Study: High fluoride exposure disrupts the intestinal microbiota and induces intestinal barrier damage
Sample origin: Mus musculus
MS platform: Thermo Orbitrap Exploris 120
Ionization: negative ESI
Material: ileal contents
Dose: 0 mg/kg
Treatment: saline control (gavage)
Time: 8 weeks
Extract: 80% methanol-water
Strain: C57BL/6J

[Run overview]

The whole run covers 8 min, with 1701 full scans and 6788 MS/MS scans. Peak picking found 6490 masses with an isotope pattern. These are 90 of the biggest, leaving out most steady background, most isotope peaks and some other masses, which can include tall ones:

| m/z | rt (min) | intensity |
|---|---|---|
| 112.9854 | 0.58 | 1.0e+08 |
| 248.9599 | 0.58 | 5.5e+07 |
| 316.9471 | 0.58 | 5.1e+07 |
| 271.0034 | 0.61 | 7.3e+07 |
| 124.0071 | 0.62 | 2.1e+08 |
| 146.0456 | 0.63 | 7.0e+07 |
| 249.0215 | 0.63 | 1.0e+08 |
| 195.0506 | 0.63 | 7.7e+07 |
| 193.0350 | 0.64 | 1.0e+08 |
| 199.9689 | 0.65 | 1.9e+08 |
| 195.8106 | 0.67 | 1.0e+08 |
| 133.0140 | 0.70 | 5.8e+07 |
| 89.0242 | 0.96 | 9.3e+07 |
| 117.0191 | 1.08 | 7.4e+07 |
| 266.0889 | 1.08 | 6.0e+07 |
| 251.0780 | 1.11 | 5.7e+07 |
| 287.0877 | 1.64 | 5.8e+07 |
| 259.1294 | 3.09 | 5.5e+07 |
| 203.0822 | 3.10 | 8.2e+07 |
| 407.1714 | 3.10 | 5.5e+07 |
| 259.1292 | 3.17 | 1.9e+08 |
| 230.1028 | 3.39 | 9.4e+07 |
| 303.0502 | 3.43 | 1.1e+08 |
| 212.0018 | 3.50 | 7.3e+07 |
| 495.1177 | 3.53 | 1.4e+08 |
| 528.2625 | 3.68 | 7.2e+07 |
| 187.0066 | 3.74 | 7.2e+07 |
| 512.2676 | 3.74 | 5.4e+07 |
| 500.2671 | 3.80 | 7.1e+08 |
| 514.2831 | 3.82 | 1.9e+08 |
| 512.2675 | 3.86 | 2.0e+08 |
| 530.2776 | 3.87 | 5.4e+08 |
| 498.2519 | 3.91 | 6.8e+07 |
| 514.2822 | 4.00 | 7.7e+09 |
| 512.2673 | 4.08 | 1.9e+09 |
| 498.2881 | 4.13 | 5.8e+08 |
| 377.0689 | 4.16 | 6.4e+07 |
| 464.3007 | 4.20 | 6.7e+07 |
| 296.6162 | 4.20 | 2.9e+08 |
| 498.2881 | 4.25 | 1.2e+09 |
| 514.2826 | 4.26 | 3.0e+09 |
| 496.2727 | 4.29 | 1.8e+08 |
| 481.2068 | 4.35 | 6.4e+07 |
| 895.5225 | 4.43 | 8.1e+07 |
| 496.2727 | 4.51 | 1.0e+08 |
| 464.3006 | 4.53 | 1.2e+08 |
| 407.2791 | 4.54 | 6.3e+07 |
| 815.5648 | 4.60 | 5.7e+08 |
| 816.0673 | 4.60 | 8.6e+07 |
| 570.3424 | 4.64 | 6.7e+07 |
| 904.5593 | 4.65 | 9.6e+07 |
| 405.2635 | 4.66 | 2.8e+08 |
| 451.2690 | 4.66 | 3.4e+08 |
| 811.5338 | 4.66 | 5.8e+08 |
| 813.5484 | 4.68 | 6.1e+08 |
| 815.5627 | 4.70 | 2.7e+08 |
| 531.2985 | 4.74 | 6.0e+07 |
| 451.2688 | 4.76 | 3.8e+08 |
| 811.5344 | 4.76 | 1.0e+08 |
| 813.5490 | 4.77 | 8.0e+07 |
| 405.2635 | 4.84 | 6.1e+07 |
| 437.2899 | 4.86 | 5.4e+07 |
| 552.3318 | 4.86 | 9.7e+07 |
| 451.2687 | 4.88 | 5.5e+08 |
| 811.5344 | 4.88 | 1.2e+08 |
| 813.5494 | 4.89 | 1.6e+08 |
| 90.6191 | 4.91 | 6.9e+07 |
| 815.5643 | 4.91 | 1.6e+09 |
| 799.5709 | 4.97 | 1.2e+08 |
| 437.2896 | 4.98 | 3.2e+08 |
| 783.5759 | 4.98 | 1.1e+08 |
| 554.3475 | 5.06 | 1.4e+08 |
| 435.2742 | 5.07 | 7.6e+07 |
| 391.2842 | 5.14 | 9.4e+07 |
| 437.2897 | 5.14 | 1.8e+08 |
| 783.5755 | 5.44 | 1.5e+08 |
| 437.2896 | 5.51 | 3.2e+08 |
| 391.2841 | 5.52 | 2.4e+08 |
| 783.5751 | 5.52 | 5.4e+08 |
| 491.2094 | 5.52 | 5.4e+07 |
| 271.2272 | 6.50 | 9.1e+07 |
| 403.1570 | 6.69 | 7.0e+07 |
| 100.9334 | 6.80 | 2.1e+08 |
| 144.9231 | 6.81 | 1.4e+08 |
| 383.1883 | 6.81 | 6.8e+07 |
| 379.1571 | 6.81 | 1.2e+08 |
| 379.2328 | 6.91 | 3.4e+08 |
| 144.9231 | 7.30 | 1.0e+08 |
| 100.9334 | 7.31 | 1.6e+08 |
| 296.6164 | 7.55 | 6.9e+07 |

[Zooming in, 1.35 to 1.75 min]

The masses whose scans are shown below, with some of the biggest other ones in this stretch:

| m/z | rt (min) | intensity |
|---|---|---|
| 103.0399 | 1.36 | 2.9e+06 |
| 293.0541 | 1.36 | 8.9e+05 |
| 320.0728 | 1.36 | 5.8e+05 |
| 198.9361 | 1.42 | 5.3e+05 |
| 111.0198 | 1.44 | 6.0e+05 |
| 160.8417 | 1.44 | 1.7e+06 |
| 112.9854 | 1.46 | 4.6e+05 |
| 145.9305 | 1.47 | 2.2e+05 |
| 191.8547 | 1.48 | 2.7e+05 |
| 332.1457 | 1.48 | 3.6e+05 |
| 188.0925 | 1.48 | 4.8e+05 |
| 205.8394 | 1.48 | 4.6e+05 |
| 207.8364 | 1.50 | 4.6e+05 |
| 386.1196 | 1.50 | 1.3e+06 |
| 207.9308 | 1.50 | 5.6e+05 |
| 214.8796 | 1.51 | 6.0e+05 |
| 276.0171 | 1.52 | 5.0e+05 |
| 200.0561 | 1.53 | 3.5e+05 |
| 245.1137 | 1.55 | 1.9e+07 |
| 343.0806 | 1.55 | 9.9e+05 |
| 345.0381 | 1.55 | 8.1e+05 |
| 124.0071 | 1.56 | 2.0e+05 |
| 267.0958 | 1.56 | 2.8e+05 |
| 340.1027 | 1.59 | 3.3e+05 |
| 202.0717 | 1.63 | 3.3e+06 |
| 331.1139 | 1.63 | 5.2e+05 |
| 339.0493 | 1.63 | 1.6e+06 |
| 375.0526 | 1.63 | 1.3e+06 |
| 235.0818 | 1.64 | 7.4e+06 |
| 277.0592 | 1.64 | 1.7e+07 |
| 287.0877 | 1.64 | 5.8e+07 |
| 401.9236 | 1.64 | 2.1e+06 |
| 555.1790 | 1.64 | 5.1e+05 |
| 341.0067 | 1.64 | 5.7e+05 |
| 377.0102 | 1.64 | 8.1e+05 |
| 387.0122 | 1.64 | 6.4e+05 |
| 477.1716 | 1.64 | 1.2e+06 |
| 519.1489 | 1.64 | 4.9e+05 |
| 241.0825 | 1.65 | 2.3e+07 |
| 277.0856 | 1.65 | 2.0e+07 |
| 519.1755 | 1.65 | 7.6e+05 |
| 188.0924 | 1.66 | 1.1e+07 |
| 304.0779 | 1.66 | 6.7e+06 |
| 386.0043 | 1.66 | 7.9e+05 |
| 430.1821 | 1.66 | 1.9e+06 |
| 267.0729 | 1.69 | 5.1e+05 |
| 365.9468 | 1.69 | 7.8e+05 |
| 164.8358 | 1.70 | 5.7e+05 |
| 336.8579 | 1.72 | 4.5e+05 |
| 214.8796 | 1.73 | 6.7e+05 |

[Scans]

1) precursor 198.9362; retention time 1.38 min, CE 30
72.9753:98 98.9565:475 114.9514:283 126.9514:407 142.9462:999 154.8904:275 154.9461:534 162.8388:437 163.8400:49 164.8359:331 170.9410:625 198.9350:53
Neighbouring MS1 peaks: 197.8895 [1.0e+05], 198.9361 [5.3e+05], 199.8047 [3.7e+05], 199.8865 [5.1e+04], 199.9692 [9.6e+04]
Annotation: Likely inorganic or metal-containing ion. Confidence 0.80.

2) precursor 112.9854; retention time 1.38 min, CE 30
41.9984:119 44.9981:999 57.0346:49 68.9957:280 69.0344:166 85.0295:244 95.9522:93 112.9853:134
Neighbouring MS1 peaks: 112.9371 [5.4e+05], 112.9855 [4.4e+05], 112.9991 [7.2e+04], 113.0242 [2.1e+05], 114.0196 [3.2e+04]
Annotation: Ion C2F3O2-, likely [M-H]- of C2HF3O2; structure open. The spectrum may be mixed.

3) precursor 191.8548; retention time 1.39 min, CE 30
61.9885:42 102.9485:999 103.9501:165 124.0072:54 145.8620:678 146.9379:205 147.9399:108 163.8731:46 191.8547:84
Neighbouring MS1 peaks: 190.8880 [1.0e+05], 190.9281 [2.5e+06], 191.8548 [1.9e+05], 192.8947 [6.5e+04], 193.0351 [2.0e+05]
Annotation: Likely inorganic or metal-containing ion. Confidence 0.80.

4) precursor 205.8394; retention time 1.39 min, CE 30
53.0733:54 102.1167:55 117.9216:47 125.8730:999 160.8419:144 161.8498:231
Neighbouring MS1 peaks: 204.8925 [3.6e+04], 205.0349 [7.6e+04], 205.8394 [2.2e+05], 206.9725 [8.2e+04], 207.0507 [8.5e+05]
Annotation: Likely inorganic or metal-containing ion. Confidence 0.80.

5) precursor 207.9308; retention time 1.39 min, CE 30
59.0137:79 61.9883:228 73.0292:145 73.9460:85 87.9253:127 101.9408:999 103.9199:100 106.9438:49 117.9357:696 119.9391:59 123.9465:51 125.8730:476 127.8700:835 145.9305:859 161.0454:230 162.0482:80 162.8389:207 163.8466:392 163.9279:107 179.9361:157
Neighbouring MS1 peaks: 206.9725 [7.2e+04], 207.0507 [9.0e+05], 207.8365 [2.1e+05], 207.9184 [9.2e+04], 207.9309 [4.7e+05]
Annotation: Likely inorganic or metal-containing ion. Confidence 0.80.

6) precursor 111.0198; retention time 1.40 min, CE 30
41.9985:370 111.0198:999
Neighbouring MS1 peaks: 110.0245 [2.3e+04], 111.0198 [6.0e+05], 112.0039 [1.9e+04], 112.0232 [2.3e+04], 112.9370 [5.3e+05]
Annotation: Ion C4H3N2O2-, likely [M-H]- of C4H4N2O2; structure open. Confidence 0.78.
Ranked candidates for C4H4N2O2 [M-H]-: Uracil, O=c1cc[nH]c(=O)[nH]1 (30%) | none of these (70%)

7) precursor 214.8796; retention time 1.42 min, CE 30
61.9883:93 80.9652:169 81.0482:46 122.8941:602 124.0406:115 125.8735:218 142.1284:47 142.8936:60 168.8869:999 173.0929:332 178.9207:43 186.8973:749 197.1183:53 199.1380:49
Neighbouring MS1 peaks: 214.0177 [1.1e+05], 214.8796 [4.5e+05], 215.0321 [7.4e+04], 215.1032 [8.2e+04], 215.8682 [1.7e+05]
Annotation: Likely inorganic or metal-containing ion. Confidence 0.80.

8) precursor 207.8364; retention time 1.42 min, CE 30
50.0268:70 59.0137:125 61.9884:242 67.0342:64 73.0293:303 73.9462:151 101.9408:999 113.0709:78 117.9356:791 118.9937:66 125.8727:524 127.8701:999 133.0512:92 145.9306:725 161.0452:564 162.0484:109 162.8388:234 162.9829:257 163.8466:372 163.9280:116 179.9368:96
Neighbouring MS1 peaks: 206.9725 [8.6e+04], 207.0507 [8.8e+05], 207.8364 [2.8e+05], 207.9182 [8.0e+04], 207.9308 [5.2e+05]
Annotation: Likely inorganic or metal-containing ion. Confidence 0.80. The spectrum may be mixed.

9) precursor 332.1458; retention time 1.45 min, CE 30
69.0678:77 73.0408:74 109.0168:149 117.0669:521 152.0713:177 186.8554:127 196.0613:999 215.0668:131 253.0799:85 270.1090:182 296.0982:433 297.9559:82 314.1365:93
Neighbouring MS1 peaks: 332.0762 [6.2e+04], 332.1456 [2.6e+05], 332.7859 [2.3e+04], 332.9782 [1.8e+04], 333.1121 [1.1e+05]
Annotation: Assigned product ions: 196.0613 C9H10NO4-, 117.0669 C4H9N2O2-. Tentatively Thr-Asp-Val, CC(C)C(NC(=O)C(CC(=O)O)NC(=O)C(N)C(C)O)C(=O)O or a related isomer (C13H23N3O7, [M-H]-). Confidence 0.52.

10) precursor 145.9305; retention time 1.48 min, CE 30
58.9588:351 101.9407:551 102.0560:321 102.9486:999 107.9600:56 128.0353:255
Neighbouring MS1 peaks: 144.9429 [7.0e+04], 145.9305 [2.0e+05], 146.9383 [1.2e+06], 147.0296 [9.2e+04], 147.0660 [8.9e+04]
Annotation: Likely inorganic or metal-containing ion. Confidence 0.80.

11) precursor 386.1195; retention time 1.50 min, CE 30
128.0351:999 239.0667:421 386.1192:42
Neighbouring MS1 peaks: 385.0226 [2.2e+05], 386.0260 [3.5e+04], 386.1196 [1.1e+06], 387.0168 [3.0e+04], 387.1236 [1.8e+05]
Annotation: Composition C15H20N3O9-; not identified further. Confidence 0.99.

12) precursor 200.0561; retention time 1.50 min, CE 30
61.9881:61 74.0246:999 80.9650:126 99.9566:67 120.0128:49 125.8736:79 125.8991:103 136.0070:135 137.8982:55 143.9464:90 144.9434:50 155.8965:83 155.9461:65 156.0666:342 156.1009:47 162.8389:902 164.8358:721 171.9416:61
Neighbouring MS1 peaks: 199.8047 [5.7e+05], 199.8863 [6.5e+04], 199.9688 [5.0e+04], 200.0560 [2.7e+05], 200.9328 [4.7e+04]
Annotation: Tentative composition C8H10NO5-. The spectrum may be mixed.

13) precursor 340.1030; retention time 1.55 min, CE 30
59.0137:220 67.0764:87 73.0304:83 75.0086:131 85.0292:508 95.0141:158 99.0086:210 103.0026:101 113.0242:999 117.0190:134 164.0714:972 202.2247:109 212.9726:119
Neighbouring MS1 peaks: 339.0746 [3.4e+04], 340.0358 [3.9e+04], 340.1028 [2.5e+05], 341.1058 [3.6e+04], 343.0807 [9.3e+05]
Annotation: Ion C15H18NO8-, likely [M-H]- of C15H19NO8; structure open. Confidence 0.99.

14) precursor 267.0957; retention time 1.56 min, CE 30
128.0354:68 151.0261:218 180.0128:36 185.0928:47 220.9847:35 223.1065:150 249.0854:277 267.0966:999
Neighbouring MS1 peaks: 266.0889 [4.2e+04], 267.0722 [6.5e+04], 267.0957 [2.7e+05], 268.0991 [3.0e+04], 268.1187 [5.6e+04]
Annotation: Ion C10H16N2NaO5-, likely [M+Na-2H]- of C10H18N2O5; structure open. This ion alone may not settle the call. Confidence 0.93.

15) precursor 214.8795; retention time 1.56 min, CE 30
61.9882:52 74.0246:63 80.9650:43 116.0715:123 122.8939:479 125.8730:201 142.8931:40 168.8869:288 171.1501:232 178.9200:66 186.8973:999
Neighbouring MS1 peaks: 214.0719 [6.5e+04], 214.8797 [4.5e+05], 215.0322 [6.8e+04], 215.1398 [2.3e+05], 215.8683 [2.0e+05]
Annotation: Likely inorganic or metal-containing ion. Confidence 0.80.

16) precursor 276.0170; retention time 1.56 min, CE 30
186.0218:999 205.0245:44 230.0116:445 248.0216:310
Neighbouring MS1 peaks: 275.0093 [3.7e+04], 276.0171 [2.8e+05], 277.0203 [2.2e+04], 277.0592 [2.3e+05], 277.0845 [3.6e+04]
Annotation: Tentative composition C9H10NO7S-. Confidence 0.67.

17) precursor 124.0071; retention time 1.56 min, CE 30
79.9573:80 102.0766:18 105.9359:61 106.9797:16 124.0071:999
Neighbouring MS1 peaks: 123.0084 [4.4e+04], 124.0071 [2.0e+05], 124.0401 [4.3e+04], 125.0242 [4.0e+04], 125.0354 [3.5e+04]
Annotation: [M-H]- of C2H7NO3S, probably Taurine, NCCS(=O)(=O)O. Confidence 0.72.
Ranked candidates for C2H7NO3S [M-H]-: Taurine, NCCS(=O)(=O)O (72%) | NCC=S(=O)(O)O (4%) | none of these (24%)

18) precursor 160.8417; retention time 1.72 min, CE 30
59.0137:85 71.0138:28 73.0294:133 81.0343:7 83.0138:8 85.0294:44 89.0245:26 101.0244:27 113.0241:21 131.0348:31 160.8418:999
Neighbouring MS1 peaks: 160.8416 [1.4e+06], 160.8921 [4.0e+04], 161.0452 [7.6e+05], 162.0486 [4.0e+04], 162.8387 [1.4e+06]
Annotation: Not annotated.

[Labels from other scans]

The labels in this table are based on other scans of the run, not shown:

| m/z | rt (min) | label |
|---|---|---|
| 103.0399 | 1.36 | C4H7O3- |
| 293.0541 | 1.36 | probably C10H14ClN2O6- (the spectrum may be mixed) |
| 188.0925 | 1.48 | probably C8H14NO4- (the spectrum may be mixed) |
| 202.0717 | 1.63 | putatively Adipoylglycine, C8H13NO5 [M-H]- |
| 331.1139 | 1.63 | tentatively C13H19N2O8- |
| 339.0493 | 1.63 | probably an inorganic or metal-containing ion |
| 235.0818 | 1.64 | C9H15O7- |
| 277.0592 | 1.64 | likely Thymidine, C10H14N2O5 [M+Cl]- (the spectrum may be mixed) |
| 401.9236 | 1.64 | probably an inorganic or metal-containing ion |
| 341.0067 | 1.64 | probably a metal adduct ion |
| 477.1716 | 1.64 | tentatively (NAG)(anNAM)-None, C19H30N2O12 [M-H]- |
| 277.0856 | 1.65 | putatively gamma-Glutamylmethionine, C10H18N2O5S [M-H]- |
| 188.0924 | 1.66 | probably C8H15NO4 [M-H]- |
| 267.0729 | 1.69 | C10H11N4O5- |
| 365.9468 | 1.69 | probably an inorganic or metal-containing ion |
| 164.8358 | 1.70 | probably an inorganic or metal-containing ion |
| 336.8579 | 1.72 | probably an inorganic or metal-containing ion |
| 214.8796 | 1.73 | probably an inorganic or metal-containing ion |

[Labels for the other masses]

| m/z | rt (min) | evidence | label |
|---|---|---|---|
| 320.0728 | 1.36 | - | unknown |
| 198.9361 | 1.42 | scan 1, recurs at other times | probably an inorganic or metal-containing ion (perhaps background, or a peak's tail) |
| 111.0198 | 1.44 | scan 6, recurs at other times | probably C4H4N2O2 [M-H]- (perhaps background, or a peak's tail) |
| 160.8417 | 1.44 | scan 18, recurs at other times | unknown (perhaps background, or a peak's tail) |
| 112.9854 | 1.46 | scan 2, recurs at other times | probably C2HF3O2 [M-H]- (the spectrum may be mixed) (perhaps background, or a peak's tail) |
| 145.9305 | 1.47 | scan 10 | probably an inorganic or metal-containing ion |
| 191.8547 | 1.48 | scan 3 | probably an inorganic or metal-containing ion |
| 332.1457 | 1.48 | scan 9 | tentatively Thr-Asp-Val or an isomer, C13H23N3O7 [M-H]- |
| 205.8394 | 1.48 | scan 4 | probably an inorganic or metal-containing ion |
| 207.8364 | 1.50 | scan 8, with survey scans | probably an isotope peak of 205.8394 |
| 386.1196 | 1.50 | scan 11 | C15H20N3O9- |
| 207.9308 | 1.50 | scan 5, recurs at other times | probably an inorganic or metal-containing ion (perhaps background, or a peak's tail) |
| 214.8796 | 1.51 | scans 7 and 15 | probably an inorganic or metal-containing ion |
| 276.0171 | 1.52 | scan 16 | tentatively C9H10NO7S- |
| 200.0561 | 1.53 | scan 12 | tentatively C8H10NO5- (the spectrum may be mixed) |
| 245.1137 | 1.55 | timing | probably [M-H]- of the molecule that gives 267.0958 (C10H18N2O5) |
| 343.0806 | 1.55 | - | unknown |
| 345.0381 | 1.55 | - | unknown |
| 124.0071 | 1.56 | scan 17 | likely Taurine, C2H7NO3S [M-H]- |
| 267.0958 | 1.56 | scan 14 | probably C10H18N2O5 [M+Na-2H]- |
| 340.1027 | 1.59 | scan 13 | probably C15H19NO8 [M-H]- |
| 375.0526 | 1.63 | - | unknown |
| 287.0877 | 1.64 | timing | probably [M+HCOO]- of the molecule that gives 277.0592 (likely Thymidine) |
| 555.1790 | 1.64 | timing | probably [2M-H]- of the molecule that gives 277.0856 (putatively gamma-Glutamylmethionine) |
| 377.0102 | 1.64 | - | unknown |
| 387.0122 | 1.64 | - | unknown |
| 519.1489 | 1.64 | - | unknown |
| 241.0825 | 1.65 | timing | probably [M-H]- of the molecule that gives 277.0592 (likely Thymidine) |
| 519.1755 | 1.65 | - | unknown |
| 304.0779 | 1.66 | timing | probably [M+NO3]- of the molecule that gives 277.0592 (likely Thymidine) |
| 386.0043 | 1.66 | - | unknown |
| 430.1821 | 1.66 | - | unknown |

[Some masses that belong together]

- At 1.56 min, 2 masses probably come from one molecule, C10H18N2O5: 267.0958 [M+Na-2H]- and 245.1137 [M-H]-.
- At 1.64 min, 4 masses probably come from one molecule, likely Thymidine (C10H14N2O5): 277.0592 [M+Cl]-, 241.0825 [M-H]-, 287.0877 [M+HCOO]- and 304.0779 [M+NO3]-.
- At 1.65 min, 2 masses probably come from one molecule, putatively gamma-Glutamylmethionine (C10H18N2O5S): 277.0856 [M-H]- and 555.1790 [2M-H]-.